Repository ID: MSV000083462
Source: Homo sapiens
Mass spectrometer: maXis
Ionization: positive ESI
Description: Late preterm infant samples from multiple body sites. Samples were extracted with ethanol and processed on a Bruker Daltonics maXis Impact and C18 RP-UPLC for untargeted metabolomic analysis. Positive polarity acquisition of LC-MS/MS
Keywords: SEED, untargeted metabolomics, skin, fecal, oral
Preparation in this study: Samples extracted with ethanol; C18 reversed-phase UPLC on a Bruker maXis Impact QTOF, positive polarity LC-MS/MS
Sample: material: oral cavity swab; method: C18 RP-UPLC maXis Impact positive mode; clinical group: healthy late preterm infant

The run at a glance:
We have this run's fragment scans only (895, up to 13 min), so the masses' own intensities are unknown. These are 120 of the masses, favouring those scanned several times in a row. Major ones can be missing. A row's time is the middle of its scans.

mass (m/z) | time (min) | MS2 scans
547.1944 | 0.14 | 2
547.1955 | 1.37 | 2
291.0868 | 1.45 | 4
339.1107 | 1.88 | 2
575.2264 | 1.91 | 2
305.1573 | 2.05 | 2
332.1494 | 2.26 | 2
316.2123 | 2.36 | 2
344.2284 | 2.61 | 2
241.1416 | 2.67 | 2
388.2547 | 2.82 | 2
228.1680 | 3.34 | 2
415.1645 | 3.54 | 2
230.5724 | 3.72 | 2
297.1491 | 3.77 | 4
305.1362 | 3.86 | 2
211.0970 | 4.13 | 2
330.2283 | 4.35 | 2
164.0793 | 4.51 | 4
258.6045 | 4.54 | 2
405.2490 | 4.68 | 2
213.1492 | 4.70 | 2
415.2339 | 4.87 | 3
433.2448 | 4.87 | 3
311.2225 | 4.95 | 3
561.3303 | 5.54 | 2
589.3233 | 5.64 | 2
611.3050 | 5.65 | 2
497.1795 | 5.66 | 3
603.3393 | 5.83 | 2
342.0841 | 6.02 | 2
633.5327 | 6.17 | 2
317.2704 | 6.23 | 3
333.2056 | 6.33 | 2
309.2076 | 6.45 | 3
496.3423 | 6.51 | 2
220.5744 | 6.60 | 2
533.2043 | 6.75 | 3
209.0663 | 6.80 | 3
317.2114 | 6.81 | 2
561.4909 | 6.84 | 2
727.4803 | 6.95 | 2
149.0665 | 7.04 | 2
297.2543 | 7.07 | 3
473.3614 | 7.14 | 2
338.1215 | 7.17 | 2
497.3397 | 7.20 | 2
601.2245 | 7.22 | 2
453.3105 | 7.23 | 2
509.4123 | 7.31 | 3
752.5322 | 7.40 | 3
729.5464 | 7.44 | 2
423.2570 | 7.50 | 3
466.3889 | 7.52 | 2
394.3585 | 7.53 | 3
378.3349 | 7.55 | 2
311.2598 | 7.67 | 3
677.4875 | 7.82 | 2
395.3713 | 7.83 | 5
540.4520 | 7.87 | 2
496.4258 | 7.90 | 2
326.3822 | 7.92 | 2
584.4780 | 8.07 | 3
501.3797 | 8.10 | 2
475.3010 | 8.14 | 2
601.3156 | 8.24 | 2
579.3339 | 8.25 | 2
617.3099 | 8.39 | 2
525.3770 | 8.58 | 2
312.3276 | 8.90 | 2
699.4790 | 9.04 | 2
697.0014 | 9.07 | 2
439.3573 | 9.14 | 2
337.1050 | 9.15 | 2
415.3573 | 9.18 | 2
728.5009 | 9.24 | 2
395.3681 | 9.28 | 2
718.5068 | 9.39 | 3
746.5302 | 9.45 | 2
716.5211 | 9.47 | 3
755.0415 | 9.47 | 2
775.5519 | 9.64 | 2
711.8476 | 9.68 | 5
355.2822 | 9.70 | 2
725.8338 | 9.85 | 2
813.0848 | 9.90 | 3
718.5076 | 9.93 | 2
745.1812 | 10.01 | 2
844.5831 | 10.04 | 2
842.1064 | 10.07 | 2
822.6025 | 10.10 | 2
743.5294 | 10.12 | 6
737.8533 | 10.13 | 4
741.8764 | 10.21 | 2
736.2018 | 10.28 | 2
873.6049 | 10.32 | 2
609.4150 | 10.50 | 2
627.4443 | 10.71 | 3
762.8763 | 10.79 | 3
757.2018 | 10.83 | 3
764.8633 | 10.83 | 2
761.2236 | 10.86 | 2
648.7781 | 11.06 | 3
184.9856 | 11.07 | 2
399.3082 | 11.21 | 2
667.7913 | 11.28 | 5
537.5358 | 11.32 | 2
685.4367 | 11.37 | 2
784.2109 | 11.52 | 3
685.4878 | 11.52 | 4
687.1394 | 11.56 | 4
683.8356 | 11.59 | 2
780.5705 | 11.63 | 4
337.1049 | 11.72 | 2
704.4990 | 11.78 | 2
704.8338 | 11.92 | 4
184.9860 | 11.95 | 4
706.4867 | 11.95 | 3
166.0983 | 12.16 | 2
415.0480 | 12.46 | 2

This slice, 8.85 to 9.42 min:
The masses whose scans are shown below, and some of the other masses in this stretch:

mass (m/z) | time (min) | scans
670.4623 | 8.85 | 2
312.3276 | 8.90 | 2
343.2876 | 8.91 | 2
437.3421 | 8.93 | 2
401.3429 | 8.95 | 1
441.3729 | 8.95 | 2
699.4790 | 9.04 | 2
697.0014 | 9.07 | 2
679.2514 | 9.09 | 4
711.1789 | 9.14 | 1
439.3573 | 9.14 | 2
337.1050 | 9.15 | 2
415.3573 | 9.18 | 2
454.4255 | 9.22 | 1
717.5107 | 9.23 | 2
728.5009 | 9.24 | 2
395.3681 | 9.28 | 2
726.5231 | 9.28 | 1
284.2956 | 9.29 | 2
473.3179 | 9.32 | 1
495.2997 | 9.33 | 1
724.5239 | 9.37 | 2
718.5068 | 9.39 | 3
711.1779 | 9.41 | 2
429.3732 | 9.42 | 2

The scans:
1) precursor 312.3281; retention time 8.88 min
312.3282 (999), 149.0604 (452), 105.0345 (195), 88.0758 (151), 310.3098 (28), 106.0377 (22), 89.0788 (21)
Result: Ion formula C20H42NO+; adduct and structure open. A better scan would help confirm this.

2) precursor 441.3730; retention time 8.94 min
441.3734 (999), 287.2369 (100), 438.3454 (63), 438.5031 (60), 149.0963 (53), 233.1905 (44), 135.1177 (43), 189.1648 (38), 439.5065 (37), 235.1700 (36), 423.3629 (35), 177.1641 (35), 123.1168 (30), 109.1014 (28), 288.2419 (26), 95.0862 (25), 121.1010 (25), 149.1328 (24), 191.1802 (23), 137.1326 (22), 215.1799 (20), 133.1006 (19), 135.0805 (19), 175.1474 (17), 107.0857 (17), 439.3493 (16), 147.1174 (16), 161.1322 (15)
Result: [M+H]+ of C30H48O2, probably 11-oxo-alpha-amyrin, CC1CCC2(C)CCC3(C)C(=CC(=O)C4C5(C)CCC(O)C(C)(C)C5CCC43C)C2C1C. Estimated probability 0.71. Class: Prenol lipids.
Peak formulas, by exact mass: 441.3734 = C30H49O2+ precursor | 423.3629 = C30H47O+ loss of H2O | 287.2369 = C20H31O+ | 235.1700 = C15H23O2+ | 233.1905 = C16H25O+ | 215.1799 = C16H23+ | 191.1802 = C14H23+ | 189.1648 = C14H21+ | 177.1641 = C13H21+ | 161.1322 = C12H17+ | 149.1328 = C11H17+ | 149.0963 = C10H13O+ | 147.1174 = C11H15+ | 137.1326 = C10H17+ | 135.1177 = C10H15+ | 135.0805 = C9H11O+ | 133.1006 = C10H13+ | 123.1168 = C9H15+ | 121.1010 = C9H13+ | 109.1014 = C8H13+ | 107.0857 = C8H11+ | 95.0862 = C7H11+
Ranked candidates for C30H48O2 [M+H]+: 11-oxo-alpha-amyrin, CC1CCC2(C)CCC3(C)C(=CC(=O)C4C5(C)CCC(O)C(C)(C)C5CCC43C)C2C1C 0.71 | 11-oxo-beta-amyrin, CC1(C)CCC2(C)CCC3(C)C(=CC(=O)C4C5(C)CCC(O)C(C)(C)C5CCC43C)C2C1 0.16 | none of these 0.13

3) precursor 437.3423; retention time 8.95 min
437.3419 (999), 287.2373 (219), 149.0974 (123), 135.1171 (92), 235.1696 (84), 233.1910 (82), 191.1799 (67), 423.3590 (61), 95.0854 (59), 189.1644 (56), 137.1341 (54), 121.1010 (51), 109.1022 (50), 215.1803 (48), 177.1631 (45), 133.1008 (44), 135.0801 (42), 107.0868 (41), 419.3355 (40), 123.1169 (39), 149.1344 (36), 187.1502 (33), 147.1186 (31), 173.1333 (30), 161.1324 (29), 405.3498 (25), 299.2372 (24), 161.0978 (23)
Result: Ion formula C30H45O2+; adduct and structure open. Estimated probability 0.98. Class: Prenol lipids. A better scan would help confirm this.
Peak formulas, by exact mass: 437.3419 = C30H45O2+ precursor | 299.2372 = C21H31O+ | 287.2373 = C20H31O+ | 235.1696 = C15H23O2+ | 233.1910 = C16H25O+ | 215.1803 = C16H23+ | 191.1799 = C14H23+ | 189.1644 = C14H21+ | 173.1333 = C13H17+ | 161.1324 = C12H17+ | 149.0974 = C10H13O+ | 135.1171 = C10H15+ | 135.0801 = C9H11O+ | 133.1008 = C10H13+ | 123.1169 = C9H15+ | 121.1010 = C9H13+ | 109.1022 = C8H13+ | 107.0868 = C8H11+ | 95.0854 = C7H11+
Ranked candidates for C30H44O2 [M+H]+: CC1CCC2(C)CCC3(C)C(=CC(=O)C4C5(C)C=CC(=O)C(C)(C)C5CCC43C)C2C1C (in silico) 0.05 | CC1(C)CCC2(C)CCC3(C)C(=CC(=O)C4C5(C)C=CC(=O)C(C)(C)C5CCC43C)C2C1 (in silico) 0.05 | none of these 0.90

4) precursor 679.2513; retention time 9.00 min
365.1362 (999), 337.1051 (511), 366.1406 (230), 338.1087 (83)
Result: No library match. Formula candidates: C35H39N2O12+ 0.10.

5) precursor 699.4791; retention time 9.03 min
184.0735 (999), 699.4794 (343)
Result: A weak lead: PC 30:4, C38H68NO8P, [M+H]+. What was isolated is the M+1 isotope of that ion. Estimated probability 0.64.

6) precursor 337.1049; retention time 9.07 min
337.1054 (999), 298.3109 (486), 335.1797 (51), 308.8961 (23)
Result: Ion formula probably C18H18NaO5+. A better scan would help confirm this.

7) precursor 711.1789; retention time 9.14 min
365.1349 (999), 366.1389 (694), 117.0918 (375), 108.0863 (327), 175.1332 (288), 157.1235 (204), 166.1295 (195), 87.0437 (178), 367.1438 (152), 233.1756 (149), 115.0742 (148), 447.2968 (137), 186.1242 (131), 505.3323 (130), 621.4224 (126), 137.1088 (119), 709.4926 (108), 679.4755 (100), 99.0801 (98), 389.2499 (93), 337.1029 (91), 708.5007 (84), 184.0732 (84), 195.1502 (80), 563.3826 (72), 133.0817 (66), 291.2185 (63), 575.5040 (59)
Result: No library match. Formula: undetermined. Small ions: 157.1235 C9H17O2+, 117.0918 C6H13O2+, 87.0437 C4H7O2+.

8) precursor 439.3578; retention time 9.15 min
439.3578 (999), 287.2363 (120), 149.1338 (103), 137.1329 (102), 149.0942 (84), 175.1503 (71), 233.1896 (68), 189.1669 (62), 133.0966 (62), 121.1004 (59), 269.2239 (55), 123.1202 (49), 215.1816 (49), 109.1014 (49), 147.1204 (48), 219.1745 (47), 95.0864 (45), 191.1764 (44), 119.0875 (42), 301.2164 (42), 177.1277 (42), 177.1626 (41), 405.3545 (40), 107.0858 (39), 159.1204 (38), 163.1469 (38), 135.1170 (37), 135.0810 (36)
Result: Ion formula C30H47O2+; adduct and structure open. A better scan would help confirm this.

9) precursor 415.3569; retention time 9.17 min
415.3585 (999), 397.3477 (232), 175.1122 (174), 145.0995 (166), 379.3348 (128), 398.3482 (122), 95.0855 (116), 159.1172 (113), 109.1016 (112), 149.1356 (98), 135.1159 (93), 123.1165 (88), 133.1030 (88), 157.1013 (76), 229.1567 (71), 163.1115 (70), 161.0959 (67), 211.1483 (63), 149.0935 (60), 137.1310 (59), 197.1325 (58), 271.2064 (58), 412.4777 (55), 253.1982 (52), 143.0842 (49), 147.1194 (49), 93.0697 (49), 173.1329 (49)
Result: C28H47O2+; most likely C28H46O2 as [M+H]+. No structure assigned. Estimated probability 0.80. Class: Steroids and steroid derivatives.
Peak formulas, by exact mass: 415.3585 = C28H47O2+ precursor | 397.3477 = C28H45O+ loss of H2O | 271.2064 = C19H27O+ | 211.1483 = C16H19+ | 197.1325 = C15H17+ | 175.1122 = C12H15O+ | 173.1329 = C13H17+ | 163.1115 = C11H15O+ | 161.0959 = C11H13O+ | 159.1172 = C12H15+ | 157.1013 = C12H13+ | 123.1165 = C9H15+ | 109.1016 = C8H13+ | 95.0855 = C7H11+ | 93.0697 = C7H9+
Ranked candidates for C28H46O2 [M+H]+: CC(C)C(C)CCC(C)C1CCC2C3C(C=O)=C4CC(O)CCC4(C)C3CCC12C 0.17 | 7-Ketocampesterol, CC(C)C(C)CCC(C)C1CCC2C3C(=O)C=C4CC(O)CCC4(C)C3CCC12C 0.12 | CCC(CCCC1CCC2C3C(=O)C=C4CC(O)CCC4(C)C3CCC12C)C(C)C 0.03 | none of these 0.68

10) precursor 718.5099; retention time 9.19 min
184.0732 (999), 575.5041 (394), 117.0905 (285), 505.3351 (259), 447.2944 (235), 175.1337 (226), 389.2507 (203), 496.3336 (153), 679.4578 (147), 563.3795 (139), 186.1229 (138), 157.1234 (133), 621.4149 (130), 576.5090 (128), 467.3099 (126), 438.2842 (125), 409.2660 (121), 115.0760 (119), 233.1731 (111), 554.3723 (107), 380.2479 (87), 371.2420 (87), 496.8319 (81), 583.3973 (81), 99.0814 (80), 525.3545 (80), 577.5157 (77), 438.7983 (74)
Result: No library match. Formula: undetermined. Small ions: 157.1234 C9H17O2+, 115.0760 C6H11O2+, 99.0814 C6H11O+.

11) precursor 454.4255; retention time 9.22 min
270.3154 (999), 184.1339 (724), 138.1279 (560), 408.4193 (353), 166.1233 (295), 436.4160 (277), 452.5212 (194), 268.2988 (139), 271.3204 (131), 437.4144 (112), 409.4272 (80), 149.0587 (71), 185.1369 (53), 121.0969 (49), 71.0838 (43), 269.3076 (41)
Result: Tentatively 10-(octadecylamino)-10-oxodecanoic acid, CCCCCCCCCCCCCCCCCCNC(=O)CCCCCCCCC(=O)O or a related isomer (C28H55NO3, [M+H]+). Estimated probability 0.68. Class: Fatty Acyls.
Peak formulas, by exact mass: 436.4160 = C28H54NO2+ loss of H2O | 408.4193 = C27H54NO+ loss of CH2O2 | 270.3154 = C18H40N+ | 184.1339 = C10H18NO2+ | 166.1233 = C10H16NO+ | 138.1279 = C9H16N+

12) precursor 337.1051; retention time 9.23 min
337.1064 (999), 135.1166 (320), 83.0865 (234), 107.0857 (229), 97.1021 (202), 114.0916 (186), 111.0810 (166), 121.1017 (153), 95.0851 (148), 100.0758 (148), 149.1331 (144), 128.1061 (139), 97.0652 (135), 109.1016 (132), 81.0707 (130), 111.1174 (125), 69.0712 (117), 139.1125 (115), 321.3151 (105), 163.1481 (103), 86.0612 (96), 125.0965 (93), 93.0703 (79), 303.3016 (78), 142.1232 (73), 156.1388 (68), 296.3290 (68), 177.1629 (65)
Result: Ion formula probably C18H18NaO5+.

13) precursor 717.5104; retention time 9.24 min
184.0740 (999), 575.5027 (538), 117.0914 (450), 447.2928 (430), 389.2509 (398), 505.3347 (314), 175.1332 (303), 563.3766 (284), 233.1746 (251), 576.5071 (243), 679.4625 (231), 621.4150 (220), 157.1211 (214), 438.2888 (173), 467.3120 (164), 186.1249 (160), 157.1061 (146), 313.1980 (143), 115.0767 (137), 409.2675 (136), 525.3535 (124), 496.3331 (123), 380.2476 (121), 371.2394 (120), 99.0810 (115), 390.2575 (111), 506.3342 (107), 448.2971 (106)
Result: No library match. Formula candidates: C38H73N2O8S+ 0.09. Small ions: 115.0767 C6H11O2+, 99.0810 C6H11O+.

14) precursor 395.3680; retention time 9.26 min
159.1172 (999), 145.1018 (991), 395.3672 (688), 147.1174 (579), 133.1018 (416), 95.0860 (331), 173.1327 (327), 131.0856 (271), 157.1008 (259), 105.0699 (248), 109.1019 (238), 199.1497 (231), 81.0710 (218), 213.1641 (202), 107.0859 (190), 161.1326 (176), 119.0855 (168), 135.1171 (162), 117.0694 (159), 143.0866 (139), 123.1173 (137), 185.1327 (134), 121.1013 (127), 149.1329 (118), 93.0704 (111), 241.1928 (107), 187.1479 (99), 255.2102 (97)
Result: Ion formula probably C29H47+. Estimated probability 0.88. Class: Steroids and steroid derivatives.
Peak formulas, by exact mass: 395.3672 = C29H47+ precursor | 255.2102 = C19H27+ | 213.1641 = C16H21+ | 199.1497 = C15H19+ | 187.1479 = C14H19+ | 185.1327 = C14H17+ | 173.1327 = C13H17+ | 161.1326 = C12H17+ | 159.1172 = C12H15+ | 157.1008 = C12H13+ | 149.1329 = C11H17+ | 147.1174 = C11H15+ | 145.1018 = C11H13+ | 143.0866 = C11H11+ | 135.1171 = C10H15+ | 133.1018 = C10H13+ | 131.0856 = C10H11+ | 123.1173 = C9H15+ | 121.1013 = C9H13+ | 119.0855 = C9H11+ | 117.0694 = C9H9+ | 109.1019 = C8H13+ | 107.0859 = C8H11+ | 105.0699 = C8H9+ | 95.0860 = C7H11+ | 93.0704 = C7H9+ | 81.0710 = C6H9+
Ranked candidates: Ikshusterol, CCC(CCC(C)C1CCC2C3C(O)C=C4CC(O)CCC4(C)C3CCC12C)C(C)C as [M+H-2H2O]+ 0.19 | Stigmast-4-ene-3,6-diol, CCC(CCC(C)C1CCC2C3CC(O)C4=CC(O)CCC4(C)C3CCC12C)C(C)C as [M+H-2H2O]+ 0.04 | CCC(CCC(C)C1CCC2C3C=CC4=CC=CCC4(C)C3CCC12C)C(C)C as [M+H]+ 0.04 | none of these 0.73

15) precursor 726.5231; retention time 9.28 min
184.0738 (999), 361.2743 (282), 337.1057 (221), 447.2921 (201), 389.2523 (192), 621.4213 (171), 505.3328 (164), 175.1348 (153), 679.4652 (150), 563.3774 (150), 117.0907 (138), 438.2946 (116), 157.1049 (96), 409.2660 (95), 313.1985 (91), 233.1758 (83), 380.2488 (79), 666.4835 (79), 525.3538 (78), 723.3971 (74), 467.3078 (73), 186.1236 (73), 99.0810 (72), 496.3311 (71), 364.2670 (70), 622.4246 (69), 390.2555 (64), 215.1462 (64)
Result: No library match. Formula: undetermined. Small ions: 99.0810 C6H11O+.

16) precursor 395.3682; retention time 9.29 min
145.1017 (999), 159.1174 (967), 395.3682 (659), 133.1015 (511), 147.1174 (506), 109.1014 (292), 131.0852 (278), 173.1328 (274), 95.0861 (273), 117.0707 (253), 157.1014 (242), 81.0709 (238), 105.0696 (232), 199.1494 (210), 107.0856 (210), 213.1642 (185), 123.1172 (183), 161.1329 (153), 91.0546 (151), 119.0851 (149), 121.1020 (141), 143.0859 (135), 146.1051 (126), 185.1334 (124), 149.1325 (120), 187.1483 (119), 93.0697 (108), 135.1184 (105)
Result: Ion formula probably C29H47+. Estimated probability 0.88. Class: Steroids and steroid derivatives.
Peak formulas, by exact mass: 395.3682 = C29H47+ precursor | 213.1642 = C16H21+ | 199.1494 = C15H19+ | 187.1483 = C14H19+ | 185.1334 = C14H17+ | 173.1328 = C13H17+ | 161.1329 = C12H17+ | 159.1174 = C12H15+ | 157.1014 = C12H13+ | 149.1325 = C11H17+ | 147.1174 = C11H15+ | 145.1017 = C11H13+ | 143.0859 = C11H11+ | 133.1015 = C10H13+ | 131.0852 = C10H11+ | 123.1172 = C9H15+ | 121.1020 = C9H13+ | 119.0851 = C9H11+ | 117.0707 = C9H9+ | 109.1014 = C8H13+ | 107.0856 = C8H11+ | 105.0696 = C8H9+ | 95.0861 = C7H11+ | 93.0697 = C7H9+ | 91.0546 = C7H7+ | 81.0709 = C6H9+
Ranked candidates: Ikshusterol, CCC(CCC(C)C1CCC2C3C(O)C=C4CC(O)CCC4(C)C3CCC12C)C(C)C as [M+H-2H2O]+ 0.19 | Stigmast-4-ene-3,6-diol, CCC(CCC(C)C1CCC2C3CC(O)C4=CC(O)CCC4(C)C3CCC12C)C(C)C as [M+H-2H2O]+ 0.04 | CCC(CCC(C)C1CCC2C3C=CC4=CC=CCC4(C)C3CCC12C)C(C)C as [M+H]+ 0.04 | none of these 0.73

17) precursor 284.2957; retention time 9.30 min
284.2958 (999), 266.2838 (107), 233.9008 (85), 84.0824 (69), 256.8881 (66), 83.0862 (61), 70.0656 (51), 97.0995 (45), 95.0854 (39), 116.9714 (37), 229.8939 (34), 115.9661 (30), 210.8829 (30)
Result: C18H38NO+; most likely C18H37NO as [M+H]+. No structure assigned.

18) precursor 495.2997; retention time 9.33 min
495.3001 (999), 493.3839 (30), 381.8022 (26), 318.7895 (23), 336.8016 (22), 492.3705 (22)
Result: Ion formula C29H45NaO3P+; adduct and structure open. Another ion of the same compound would help confirm this.

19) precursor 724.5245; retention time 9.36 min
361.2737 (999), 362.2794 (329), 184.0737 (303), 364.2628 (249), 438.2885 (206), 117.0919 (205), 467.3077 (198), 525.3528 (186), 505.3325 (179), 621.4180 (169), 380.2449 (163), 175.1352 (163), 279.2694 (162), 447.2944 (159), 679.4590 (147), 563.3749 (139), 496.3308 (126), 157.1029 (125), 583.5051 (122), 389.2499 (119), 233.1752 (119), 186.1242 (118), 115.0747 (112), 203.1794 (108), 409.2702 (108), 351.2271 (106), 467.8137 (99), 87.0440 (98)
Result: Ion formula C41H75NO7P+; adduct and structure open. Estimated probability 0.94. Class: Glycerophospholipids. A better scan would help confirm this.
Peak formulas, by exact mass: 621.4180 = C35H60NO6P+• | 563.3749 = C32H54NO5P+• | 505.3325 = C26H50O7P+ | 409.2702 = C20H42O6P+ | 389.2499 = C27H33O2+ | 361.2737 = C23H37O3+ | 279.2694 = C19H35O+ | 233.1752 = C12H25O4+ | 203.1794 = C15H23+ | 184.0737 = C5H15NO4P+ | 175.1352 = C12H17N+• | 117.0919 = C6H13O2+ | 87.0440 = C4H7O2+

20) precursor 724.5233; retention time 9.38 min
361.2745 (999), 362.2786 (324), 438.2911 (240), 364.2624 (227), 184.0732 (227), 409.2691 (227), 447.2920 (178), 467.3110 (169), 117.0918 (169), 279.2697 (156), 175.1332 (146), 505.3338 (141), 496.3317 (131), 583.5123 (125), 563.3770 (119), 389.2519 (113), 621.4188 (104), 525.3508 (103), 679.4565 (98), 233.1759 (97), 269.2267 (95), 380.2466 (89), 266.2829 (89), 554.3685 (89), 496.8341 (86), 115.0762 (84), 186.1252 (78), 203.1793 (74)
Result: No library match. Formula: undetermined. Small ions: 117.0918 C6H13O2+, 115.0762 C6H11O2+.

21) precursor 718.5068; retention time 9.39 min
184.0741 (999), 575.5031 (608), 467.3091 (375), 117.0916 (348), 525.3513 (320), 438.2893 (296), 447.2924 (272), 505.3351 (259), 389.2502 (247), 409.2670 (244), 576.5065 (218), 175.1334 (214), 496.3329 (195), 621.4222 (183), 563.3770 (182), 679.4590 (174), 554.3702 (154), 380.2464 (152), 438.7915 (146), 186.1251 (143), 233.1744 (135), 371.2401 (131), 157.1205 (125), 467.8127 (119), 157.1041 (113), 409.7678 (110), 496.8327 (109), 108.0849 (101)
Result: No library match. Formula: undetermined. Small ions: 117.0916 C6H13O2+.

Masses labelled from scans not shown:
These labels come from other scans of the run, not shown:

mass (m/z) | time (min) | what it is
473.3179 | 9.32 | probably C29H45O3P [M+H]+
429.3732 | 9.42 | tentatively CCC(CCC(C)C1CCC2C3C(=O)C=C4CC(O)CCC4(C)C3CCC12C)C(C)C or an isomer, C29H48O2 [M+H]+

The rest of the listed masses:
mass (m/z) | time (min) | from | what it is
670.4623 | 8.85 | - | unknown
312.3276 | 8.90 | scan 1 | probably C20H42NO+
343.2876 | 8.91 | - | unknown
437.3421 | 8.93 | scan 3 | probably C30H45O2+
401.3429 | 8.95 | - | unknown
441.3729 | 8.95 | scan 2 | likely 11-oxo-alpha-amyrin, C30H48O2 [M+H]+
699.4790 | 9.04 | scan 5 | perhaps an isotope peak of C38H69NO8P+
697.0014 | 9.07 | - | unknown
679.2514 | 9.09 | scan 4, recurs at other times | unknown (perhaps background, or a peak's tail)
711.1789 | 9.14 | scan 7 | unknown
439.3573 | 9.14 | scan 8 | probably C30H47O2+
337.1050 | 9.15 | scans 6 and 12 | tentatively C18H18NaO5+
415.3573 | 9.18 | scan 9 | probably C28H46O2 [M+H]+
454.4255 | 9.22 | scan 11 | tentatively 10-(octadecylamino)-10-oxodecanoic acid or an isomer, C28H55NO3 [M+H]+, usually a lab contaminant
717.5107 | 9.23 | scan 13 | unknown
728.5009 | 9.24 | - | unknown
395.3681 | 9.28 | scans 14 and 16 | tentatively C29H47+
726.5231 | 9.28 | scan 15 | unknown
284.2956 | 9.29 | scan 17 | probably C18H37NO [M+H]+
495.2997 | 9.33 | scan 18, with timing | probably [M+Na]+ of the molecule that gives 473.3179 (C29H45O3P)
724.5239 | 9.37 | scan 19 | probably C41H75NO7P+
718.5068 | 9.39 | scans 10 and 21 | unknown
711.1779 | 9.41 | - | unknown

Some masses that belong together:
- At 9.32 min, 2 masses probably come from one molecule, C29H45O3P: 473.3179 [M+H]+ and 495.2997 [M+Na]+.